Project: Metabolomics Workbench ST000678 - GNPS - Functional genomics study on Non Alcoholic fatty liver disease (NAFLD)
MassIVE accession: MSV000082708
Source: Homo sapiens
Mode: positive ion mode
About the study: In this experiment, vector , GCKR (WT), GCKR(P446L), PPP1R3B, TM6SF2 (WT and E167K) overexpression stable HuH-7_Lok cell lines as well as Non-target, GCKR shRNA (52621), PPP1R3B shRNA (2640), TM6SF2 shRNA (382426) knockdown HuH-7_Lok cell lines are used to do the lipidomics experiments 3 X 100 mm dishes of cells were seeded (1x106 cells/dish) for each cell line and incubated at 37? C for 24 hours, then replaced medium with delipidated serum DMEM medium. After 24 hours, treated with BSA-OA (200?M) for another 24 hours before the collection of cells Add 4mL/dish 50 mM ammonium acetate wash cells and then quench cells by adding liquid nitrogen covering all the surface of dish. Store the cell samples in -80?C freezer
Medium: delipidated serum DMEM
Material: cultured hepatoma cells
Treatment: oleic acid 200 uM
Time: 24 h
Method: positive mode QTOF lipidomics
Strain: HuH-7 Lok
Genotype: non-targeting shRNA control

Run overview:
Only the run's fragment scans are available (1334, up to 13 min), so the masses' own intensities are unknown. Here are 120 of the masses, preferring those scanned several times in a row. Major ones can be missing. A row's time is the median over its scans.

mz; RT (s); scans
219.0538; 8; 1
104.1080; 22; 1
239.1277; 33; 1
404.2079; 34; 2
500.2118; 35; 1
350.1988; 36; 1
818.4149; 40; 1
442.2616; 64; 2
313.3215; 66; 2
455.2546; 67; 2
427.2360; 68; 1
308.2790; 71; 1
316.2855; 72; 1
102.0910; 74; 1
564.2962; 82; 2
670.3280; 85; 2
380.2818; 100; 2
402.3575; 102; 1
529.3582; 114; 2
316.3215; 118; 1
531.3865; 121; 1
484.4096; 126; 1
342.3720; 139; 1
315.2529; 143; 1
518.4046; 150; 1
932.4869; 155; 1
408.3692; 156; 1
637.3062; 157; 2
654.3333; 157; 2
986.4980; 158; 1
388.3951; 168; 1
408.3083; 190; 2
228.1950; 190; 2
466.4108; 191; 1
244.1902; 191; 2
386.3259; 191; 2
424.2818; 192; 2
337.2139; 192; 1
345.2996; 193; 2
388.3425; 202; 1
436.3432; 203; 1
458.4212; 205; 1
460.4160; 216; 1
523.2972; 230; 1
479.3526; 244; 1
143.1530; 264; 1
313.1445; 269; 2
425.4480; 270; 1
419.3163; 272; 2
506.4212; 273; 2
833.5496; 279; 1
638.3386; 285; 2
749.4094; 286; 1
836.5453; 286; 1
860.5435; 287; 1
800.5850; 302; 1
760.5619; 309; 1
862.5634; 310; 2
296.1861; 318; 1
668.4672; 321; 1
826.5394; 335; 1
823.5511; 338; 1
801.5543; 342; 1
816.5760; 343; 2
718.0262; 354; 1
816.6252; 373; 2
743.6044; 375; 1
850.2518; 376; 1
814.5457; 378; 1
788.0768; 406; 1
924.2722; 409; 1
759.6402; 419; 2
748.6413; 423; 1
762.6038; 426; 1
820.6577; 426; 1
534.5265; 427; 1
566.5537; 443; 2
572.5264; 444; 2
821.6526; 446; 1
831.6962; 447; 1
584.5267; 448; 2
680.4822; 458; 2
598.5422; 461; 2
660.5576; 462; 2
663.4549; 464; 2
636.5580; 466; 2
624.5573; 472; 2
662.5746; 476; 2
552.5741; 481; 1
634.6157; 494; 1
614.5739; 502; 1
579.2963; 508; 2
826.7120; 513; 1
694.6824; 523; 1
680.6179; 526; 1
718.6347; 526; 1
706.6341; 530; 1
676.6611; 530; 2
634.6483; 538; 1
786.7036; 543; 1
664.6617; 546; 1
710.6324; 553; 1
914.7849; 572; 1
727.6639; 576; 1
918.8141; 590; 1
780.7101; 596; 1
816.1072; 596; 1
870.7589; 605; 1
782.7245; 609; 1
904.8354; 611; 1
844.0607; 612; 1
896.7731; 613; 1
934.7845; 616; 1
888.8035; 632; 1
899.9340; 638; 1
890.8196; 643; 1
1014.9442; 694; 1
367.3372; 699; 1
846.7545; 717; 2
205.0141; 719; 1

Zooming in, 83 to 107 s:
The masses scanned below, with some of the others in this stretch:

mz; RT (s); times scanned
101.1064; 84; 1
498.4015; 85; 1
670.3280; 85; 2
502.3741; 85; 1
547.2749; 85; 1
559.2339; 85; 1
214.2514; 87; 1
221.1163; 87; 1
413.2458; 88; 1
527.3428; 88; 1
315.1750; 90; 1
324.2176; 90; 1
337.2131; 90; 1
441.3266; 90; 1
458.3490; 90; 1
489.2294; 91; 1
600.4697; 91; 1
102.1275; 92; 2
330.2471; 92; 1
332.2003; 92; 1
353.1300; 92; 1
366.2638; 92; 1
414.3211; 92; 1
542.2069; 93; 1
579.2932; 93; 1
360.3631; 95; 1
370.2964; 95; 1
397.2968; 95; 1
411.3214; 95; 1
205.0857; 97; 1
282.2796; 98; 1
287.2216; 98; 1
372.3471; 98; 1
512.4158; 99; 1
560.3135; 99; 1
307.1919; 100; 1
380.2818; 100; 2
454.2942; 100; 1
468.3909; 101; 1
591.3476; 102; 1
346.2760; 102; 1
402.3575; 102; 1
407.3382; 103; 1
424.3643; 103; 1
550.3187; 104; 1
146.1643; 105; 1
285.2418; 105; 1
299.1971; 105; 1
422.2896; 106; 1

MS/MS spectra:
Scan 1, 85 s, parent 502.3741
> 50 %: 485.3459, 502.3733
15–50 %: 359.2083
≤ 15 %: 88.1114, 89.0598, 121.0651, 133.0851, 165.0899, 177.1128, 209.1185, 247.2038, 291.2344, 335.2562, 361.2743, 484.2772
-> Likely formula C27H48O7 ([M+NH4]+, ion C27H52NO7+). Likely class: Benzene and substituted derivatives.
Annotated peaks: 121.0651 C8H9O+; 165.0899 C10H13O2+; 247.2038 C17H27O+; 359.2083 C18H31O7+; 485.3459 C27H49O7+ (NH3 lost); 502.3733 C27H52NO7+ (precursor)
Candidates for C27H48O7 [M+NH4]+, with the chance of each: 13% CCCCCCC(C)(C)c1ccc(OCCOCCOCCOCCOCCOCCO)cc1; 12% CCCCCCCCCc1ccc(OCCOCCOCCOCCOCCOCCO)cc1; 75% not listed

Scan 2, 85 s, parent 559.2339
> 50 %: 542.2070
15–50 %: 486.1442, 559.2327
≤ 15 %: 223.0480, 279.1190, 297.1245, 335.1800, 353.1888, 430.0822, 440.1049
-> Neutral losses: NH3 to 542.2070. Tentative formulas, best first: C25H39N2O10S+, score 0.27. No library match.

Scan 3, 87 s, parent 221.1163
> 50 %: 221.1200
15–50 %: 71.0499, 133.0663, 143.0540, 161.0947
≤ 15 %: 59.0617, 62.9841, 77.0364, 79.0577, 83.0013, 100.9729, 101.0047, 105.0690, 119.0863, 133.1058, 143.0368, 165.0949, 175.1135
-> Best ion formula, uncertain: C13H17O3+. The call may need more than this one scan.

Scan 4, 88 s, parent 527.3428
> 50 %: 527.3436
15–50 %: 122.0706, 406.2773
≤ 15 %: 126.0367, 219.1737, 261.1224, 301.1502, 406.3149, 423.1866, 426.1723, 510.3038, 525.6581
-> Likely formula C30H47N4O2S ([M]+, ion C30H47N4O2S+). Likely class: Diazines.
Annotated peaks: 122.0706 C6H8N3+; 126.0367 C6H8NS+; 219.1737 C15H23O+; 406.2773 C24H40NO2S+; 527.3436 C30H47N4O2S+ (precursor)
Candidates for C30H47N4O2S [M]+, with the chance of each: 13% CCCCCC=CCC=CCCCCCCCC(=O)OCCc1sc[n+](Cc2cnc(C)nc2N)c1C (in silico); 6% CCCCCC=CCC=CCCCCCCCC(=O)Nc1nc(C)ncc1C[n+]1csc(CCO)c1C (in silico); 81% not listed

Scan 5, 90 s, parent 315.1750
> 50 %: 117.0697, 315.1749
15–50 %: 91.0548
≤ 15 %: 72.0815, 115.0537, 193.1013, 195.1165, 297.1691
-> Best ion formula, uncertain: C23H23O+.
Annotated peaks: 91.0548 C7H7+; 115.0537 C9H7+; 117.0697 C9H9+; 195.1165 C15H15+; 315.1749 C23H23O+ (precursor)

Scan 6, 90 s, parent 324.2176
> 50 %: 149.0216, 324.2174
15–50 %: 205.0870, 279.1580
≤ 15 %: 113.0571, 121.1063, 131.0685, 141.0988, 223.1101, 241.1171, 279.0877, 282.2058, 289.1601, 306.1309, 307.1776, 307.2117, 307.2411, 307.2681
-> The ion is C18H30NO4+. This scan alone may not settle the call.

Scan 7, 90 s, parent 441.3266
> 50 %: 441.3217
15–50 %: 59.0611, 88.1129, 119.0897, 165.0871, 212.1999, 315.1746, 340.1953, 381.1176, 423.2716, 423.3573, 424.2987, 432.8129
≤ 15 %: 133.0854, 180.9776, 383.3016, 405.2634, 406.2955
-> Neutral losses: NH3 to 424.2987. Fragments with one fitting formula: 88.1129 C5H14N+, 59.0611 C2H7N2+. No confident formula. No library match.

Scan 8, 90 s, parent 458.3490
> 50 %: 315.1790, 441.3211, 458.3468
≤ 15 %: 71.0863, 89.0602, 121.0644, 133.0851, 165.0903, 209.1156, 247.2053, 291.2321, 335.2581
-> Likely formula C25H44O6 ([M+NH4]+, ion C25H48NO6+). Likely class: Benzene and substituted derivatives.
Annotated peaks: 121.0644 C8H9O+; 165.0903 C10H13O2+; 247.2053 C17H27O+; 315.1790 C16H27O6+; 441.3211 C25H45O6+ (NH3 lost); 458.3468 C25H48NO6+ (precursor)
Candidates for C25H44O6 [M+NH4]+, with the chance of each: 50% CCCCCCC(C)(C)c1ccc(OCCOCCOCCOCCOCCO)cc1; 6% CCCCCCCCCc1ccc(OCCOCCOCCOCCOCCO)cc1; 4% CCC(C)CCC(CC)c1ccc(OCCOCCOCCOCCOCCO)cc1; 4% CCCCCC(C)(CC)c1ccc(OCCOCCOCCOCCOCCO)cc1; 36% not listed

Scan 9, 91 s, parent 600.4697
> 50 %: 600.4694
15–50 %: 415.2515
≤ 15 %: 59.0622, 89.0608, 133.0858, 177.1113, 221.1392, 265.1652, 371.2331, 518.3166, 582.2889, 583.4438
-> Tentatively Polidocanol, CCCCCCCCCCCCOCCOCCOCCOCCOCCOCCOCCOCCOCCO or a related isomer (C30H62O10, [M+NH4]+). Likely class: Organooxygen compounds.
Annotated peaks: 133.0858 C6H13O3+; 177.1113 C8H17O4+; 221.1392 C10H21O5+; 265.1652 C12H25O6+; 415.2515 C18H39O10+; 583.4438 C30H63O10+ (NH3 lost); 600.4694 C30H66NO10+ (precursor)

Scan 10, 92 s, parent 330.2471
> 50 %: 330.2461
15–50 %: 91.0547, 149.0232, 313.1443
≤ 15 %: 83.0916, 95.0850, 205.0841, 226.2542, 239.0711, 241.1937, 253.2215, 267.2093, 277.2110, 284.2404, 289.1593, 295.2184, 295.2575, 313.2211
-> Likely formula C18H35NO2S ([M+H]+, ion C18H36NO2S+).

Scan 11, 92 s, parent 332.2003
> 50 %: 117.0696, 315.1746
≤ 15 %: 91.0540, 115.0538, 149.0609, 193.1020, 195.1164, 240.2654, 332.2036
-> Best ion formula, uncertain: C23H26NO+.
Annotated peaks: 91.0540 C7H7+; 115.0538 C9H7+; 117.0696 C9H9+; 195.1164 C15H15+; 315.1746 C23H23O+ (NH3 lost); 332.2036 C23H26NO+ (precursor)

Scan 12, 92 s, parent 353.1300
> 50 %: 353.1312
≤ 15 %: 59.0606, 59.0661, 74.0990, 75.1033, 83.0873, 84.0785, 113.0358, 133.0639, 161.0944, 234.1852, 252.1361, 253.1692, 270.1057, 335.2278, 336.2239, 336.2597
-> Best ion formula, uncertain: C23H22KO+. This ion alone may not settle the call.

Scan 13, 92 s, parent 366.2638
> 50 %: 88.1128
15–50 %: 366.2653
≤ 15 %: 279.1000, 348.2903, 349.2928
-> Best ion formula, uncertain: C21H36NO4+.
Annotated peaks: 88.1128 C5H14N+; 366.2653 C21H36NO4+ (precursor)
Candidates for C21H35NO4 [M+H]+, with the chance of each: 5% CCCCCCCCCCCCNC(Cc1ccc(O)c(O)c1)C(=O)O; 95% not listed

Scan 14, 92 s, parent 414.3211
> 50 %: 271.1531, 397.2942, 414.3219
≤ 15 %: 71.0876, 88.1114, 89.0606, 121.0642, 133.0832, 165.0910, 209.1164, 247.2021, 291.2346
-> The ion is C23H44NO5+.
Annotated peaks: 121.0642 C8H9O+; 165.0910 C10H13O2+; 209.1164 C12H17O3+; 271.1531 C14H23O5+; 397.2942 C23H41O5+ (NH3 lost); 414.3219 C23H44NO5+ (precursor)

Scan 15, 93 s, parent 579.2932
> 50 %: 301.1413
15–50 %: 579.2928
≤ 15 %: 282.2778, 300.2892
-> Best ion formula, uncertain: C32H44NaO8+.

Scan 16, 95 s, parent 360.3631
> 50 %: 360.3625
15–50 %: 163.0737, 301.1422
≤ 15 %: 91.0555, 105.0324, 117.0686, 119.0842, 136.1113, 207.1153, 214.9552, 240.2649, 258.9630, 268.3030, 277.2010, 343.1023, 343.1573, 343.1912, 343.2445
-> Best ion formula, uncertain: C25H46N+. The call may need more than this one scan.

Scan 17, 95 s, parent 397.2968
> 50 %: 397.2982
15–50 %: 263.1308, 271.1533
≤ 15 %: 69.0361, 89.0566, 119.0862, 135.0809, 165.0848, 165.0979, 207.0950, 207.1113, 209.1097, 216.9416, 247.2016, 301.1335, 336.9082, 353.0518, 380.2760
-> Fragments with one fitting formula: 135.0809 C9H11O+, 119.0862 C9H11+. No confident formula. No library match.

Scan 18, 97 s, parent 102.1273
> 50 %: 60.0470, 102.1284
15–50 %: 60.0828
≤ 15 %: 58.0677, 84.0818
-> Best ion formula, uncertain: C6H16N+.

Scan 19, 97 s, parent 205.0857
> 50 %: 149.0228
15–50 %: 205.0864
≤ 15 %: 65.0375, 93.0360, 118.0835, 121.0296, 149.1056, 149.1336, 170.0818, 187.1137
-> Likely Monobutyl phthalate, CCCCOC(=O)c1ccccc1C(=O)O or a close isomer (C12H14O4, [M+H-H2O]+). Likely class: Benzene and substituted derivatives.
Annotated peaks: 149.0228 C8H5O3+ (C4H8 lost); 205.0864 C12H13O3+ (precursor)
Candidates for C12H14O4 [M+H-H2O]+, with the chance of each: 38% Monobutyl phthalate, CCCCOC(=O)c1ccccc1C(=O)O; 62% not listed

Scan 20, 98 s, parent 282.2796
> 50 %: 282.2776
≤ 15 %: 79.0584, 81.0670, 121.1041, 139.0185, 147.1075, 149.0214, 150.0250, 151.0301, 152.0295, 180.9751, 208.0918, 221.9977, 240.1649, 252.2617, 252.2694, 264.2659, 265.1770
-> Best ion formula, uncertain: C18H36NO+.

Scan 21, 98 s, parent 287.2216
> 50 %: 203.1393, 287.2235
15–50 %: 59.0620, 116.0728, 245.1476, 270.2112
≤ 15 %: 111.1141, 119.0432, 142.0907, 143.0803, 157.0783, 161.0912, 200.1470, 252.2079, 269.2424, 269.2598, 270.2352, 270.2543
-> Best ion formula, uncertain: C16H31O4+. This scan alone may not settle the call.

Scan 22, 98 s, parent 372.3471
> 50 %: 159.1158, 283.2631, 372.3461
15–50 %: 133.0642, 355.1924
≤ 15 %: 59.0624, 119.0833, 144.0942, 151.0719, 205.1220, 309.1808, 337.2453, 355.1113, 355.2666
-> Likely 2-hexadecanoyloxyethyl-(2-hydroxyethyl)-dimethylazanium, CCCCCCCCCCCCCCCC(=O)OCC[N+](C)(C)CCO or a close isomer (C22H46NO3, [M]+).
Annotated peaks: 159.1158 C12H15+; 283.2631 C18H35O2+ (C4H11NO lost); 372.3461 C22H46NO3+ (precursor)

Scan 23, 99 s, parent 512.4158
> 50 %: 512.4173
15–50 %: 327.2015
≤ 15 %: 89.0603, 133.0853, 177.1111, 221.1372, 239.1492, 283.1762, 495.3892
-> Likely formula C26H54O8 ([M+NH4]+, ion C26H58NO8+). Likely class: Organooxygen compounds.
Annotated peaks: 89.0603 C4H9O2+; 133.0853 C6H13O3+; 177.1111 C8H17O4+; 221.1372 C10H21O5+; 327.2015 C14H31O8+; 495.3892 C26H55O8+ (NH3 lost); 512.4173 C26H58NO8+ (precursor)
Candidates for C26H54O8 [M+NH4]+, with the chance of each: 18% Dodecylheptaglycol, CCCCCCCCCCCCOCCOCCOCCOCCOCCOCCOCCO; 7% CCCCCCCCCCC(C)OCCOCCOCCOCCOCCOCCOCCO (in silico); 6% CCCCCCCC(CCCC)OCCOCCOCCOCCOCCOCCOCCO; 69% not listed

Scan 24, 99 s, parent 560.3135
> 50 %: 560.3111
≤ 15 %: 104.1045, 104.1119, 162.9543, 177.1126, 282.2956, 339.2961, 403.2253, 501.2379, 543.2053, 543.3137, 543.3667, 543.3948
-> Tentatively the lipid LPC 18:1 (C26H52NO7P, [M+K]+). This scan alone may not settle the call.
Annotated peaks: 403.2253 C20H36O6P+; 501.2379 C23H43KO7P+ (C3H9N lost); 560.3111 C26H52KNO7P+ (precursor)

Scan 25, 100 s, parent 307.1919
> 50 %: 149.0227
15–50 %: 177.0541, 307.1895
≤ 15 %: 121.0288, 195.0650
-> Tentatively 2-O-(3-methylbutyl) 1-O-pentyl benzene-1,2-dicarboxylate, CCCCCOC(=O)c1ccccc1C(=O)OCCC(C)C or a related isomer (C18H26O4, [M+H]+). Likely class: Benzene and substituted derivatives.
Annotated peaks: 149.0227 C8H5O3+; 177.0541 C10H9O3+; 195.0650 C10H11O4+; 307.1895 C18H27O4+ (precursor)

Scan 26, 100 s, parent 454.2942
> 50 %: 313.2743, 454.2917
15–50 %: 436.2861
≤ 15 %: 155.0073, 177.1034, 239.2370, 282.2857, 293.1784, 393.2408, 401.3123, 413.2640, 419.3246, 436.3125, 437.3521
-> [M+H]+ of LPE 16:0, C21H44NO7P (rule-based lipid annotation).
Annotated peaks: 313.2743 C19H37O3+; 393.2408 C19H38O6P+ (C2H7NO lost); 413.2640 C19H42O7P+ (C2H3N lost); 454.2917 C21H45NO7P+ (precursor)

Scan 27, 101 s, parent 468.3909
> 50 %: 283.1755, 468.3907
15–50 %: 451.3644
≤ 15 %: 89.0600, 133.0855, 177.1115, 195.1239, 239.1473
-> Likely formula C24H50O7 ([M+NH4]+, ion C24H54NO7+). Likely class: Organooxygen compounds.
Annotated peaks: 283.1755 C12H27O7+; 451.3644 C24H51O7+ (NH3 lost); 468.3907 C24H54NO7+ (precursor)
Candidates for C24H50O7 [M+NH4]+, with the chance of each: 45% Hexaethylene glycol monododecyl ether, CCCCCCCCCCCCOCCOCCOCCOCCOCCOCCO; 4% CCCCCCCCCCC(C)OCCOCCOCCOCCOCCOCCO (in silico); 3% CCCCCCCC(CCCC)OCCOCCOCCOCCOCCOCCO; 48% not listed

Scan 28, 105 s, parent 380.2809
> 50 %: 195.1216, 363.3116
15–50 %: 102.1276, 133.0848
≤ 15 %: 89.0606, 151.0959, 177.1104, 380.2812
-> Fragments with one fitting formula: 102.1276 C6H16N+, 89.0606 C4H9O2+. No confident formula. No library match.

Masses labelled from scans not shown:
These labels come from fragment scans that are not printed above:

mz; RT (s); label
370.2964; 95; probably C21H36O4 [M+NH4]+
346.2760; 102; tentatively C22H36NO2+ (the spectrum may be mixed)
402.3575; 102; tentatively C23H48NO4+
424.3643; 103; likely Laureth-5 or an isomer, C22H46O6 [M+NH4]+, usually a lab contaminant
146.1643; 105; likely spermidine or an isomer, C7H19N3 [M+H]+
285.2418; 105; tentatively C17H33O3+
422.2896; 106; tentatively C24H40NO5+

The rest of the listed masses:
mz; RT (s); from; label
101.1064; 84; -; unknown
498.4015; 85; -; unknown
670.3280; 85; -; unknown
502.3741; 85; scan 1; probably C27H48O7 [M+NH4]+
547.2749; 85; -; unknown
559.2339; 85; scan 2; unknown
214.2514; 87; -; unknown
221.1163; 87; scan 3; tentatively C13H17O3+
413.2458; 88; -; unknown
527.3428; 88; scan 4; probably C30H47N4O2S [M]+
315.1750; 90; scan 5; tentatively C23H23O+
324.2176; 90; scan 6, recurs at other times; probably C18H30NO4+ (perhaps background, or a peak's tail)
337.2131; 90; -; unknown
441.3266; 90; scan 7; unknown
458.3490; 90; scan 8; probably C25H44O6 [M+NH4]+
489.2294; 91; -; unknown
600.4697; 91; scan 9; tentatively Polidocanol or an isomer, C30H62O10 [M+NH4]+, usually a lab contaminant
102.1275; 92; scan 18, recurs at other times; tentatively C6H16N+ (perhaps background, or a peak's tail)
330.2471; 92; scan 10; probably C18H35NO2S [M+H]+
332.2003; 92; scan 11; tentatively C23H26NO+
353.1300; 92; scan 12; tentatively C23H22KO+
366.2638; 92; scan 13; tentatively C21H36NO4+
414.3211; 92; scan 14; C23H44NO5+
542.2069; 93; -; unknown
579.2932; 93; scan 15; tentatively C32H44NaO8+
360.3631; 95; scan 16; tentatively C25H46N+
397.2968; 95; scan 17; unknown
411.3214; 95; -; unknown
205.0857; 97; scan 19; likely Monobutyl phthalate or an isomer, C12H14O4 [M+H-H2O]+, usually a lab contaminant
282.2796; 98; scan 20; tentatively C18H36NO+
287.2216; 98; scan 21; tentatively C16H31O4+
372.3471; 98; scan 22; likely 2-hexadecanoyloxyethyl-(2-hydroxyethyl)-dimethylazanium or an isomer, C22H46NO3 [M]+
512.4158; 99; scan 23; probably C26H54O8 [M+NH4]+
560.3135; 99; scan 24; tentatively LPC 18:1, C26H52NO7P [M+K]+
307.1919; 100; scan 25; tentatively 2-O-(3-methylbutyl) 1-O-pentyl benzene-1,2-dicarboxylate or an isomer, C18H26O4 [M+H]+, usually a lab contaminant
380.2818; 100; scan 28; unknown
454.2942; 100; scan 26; LPE 16:0, C21H44NO7P [M+H]+
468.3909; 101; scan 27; probably C24H50O7 [M+NH4]+
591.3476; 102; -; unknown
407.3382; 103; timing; probably [M+H]+ of the molecule that gives 424.3643 (likely Laureth-5 or an isomer), usually a lab contaminant
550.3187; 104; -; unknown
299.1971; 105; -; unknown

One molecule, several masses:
- At 103 s, 2 masses probably come from one molecule, likely Laureth-5 or an isomer (C22H46O6), usually a lab contaminant: 424.3643 [M+NH4]+ and 407.3382 [M+H]+.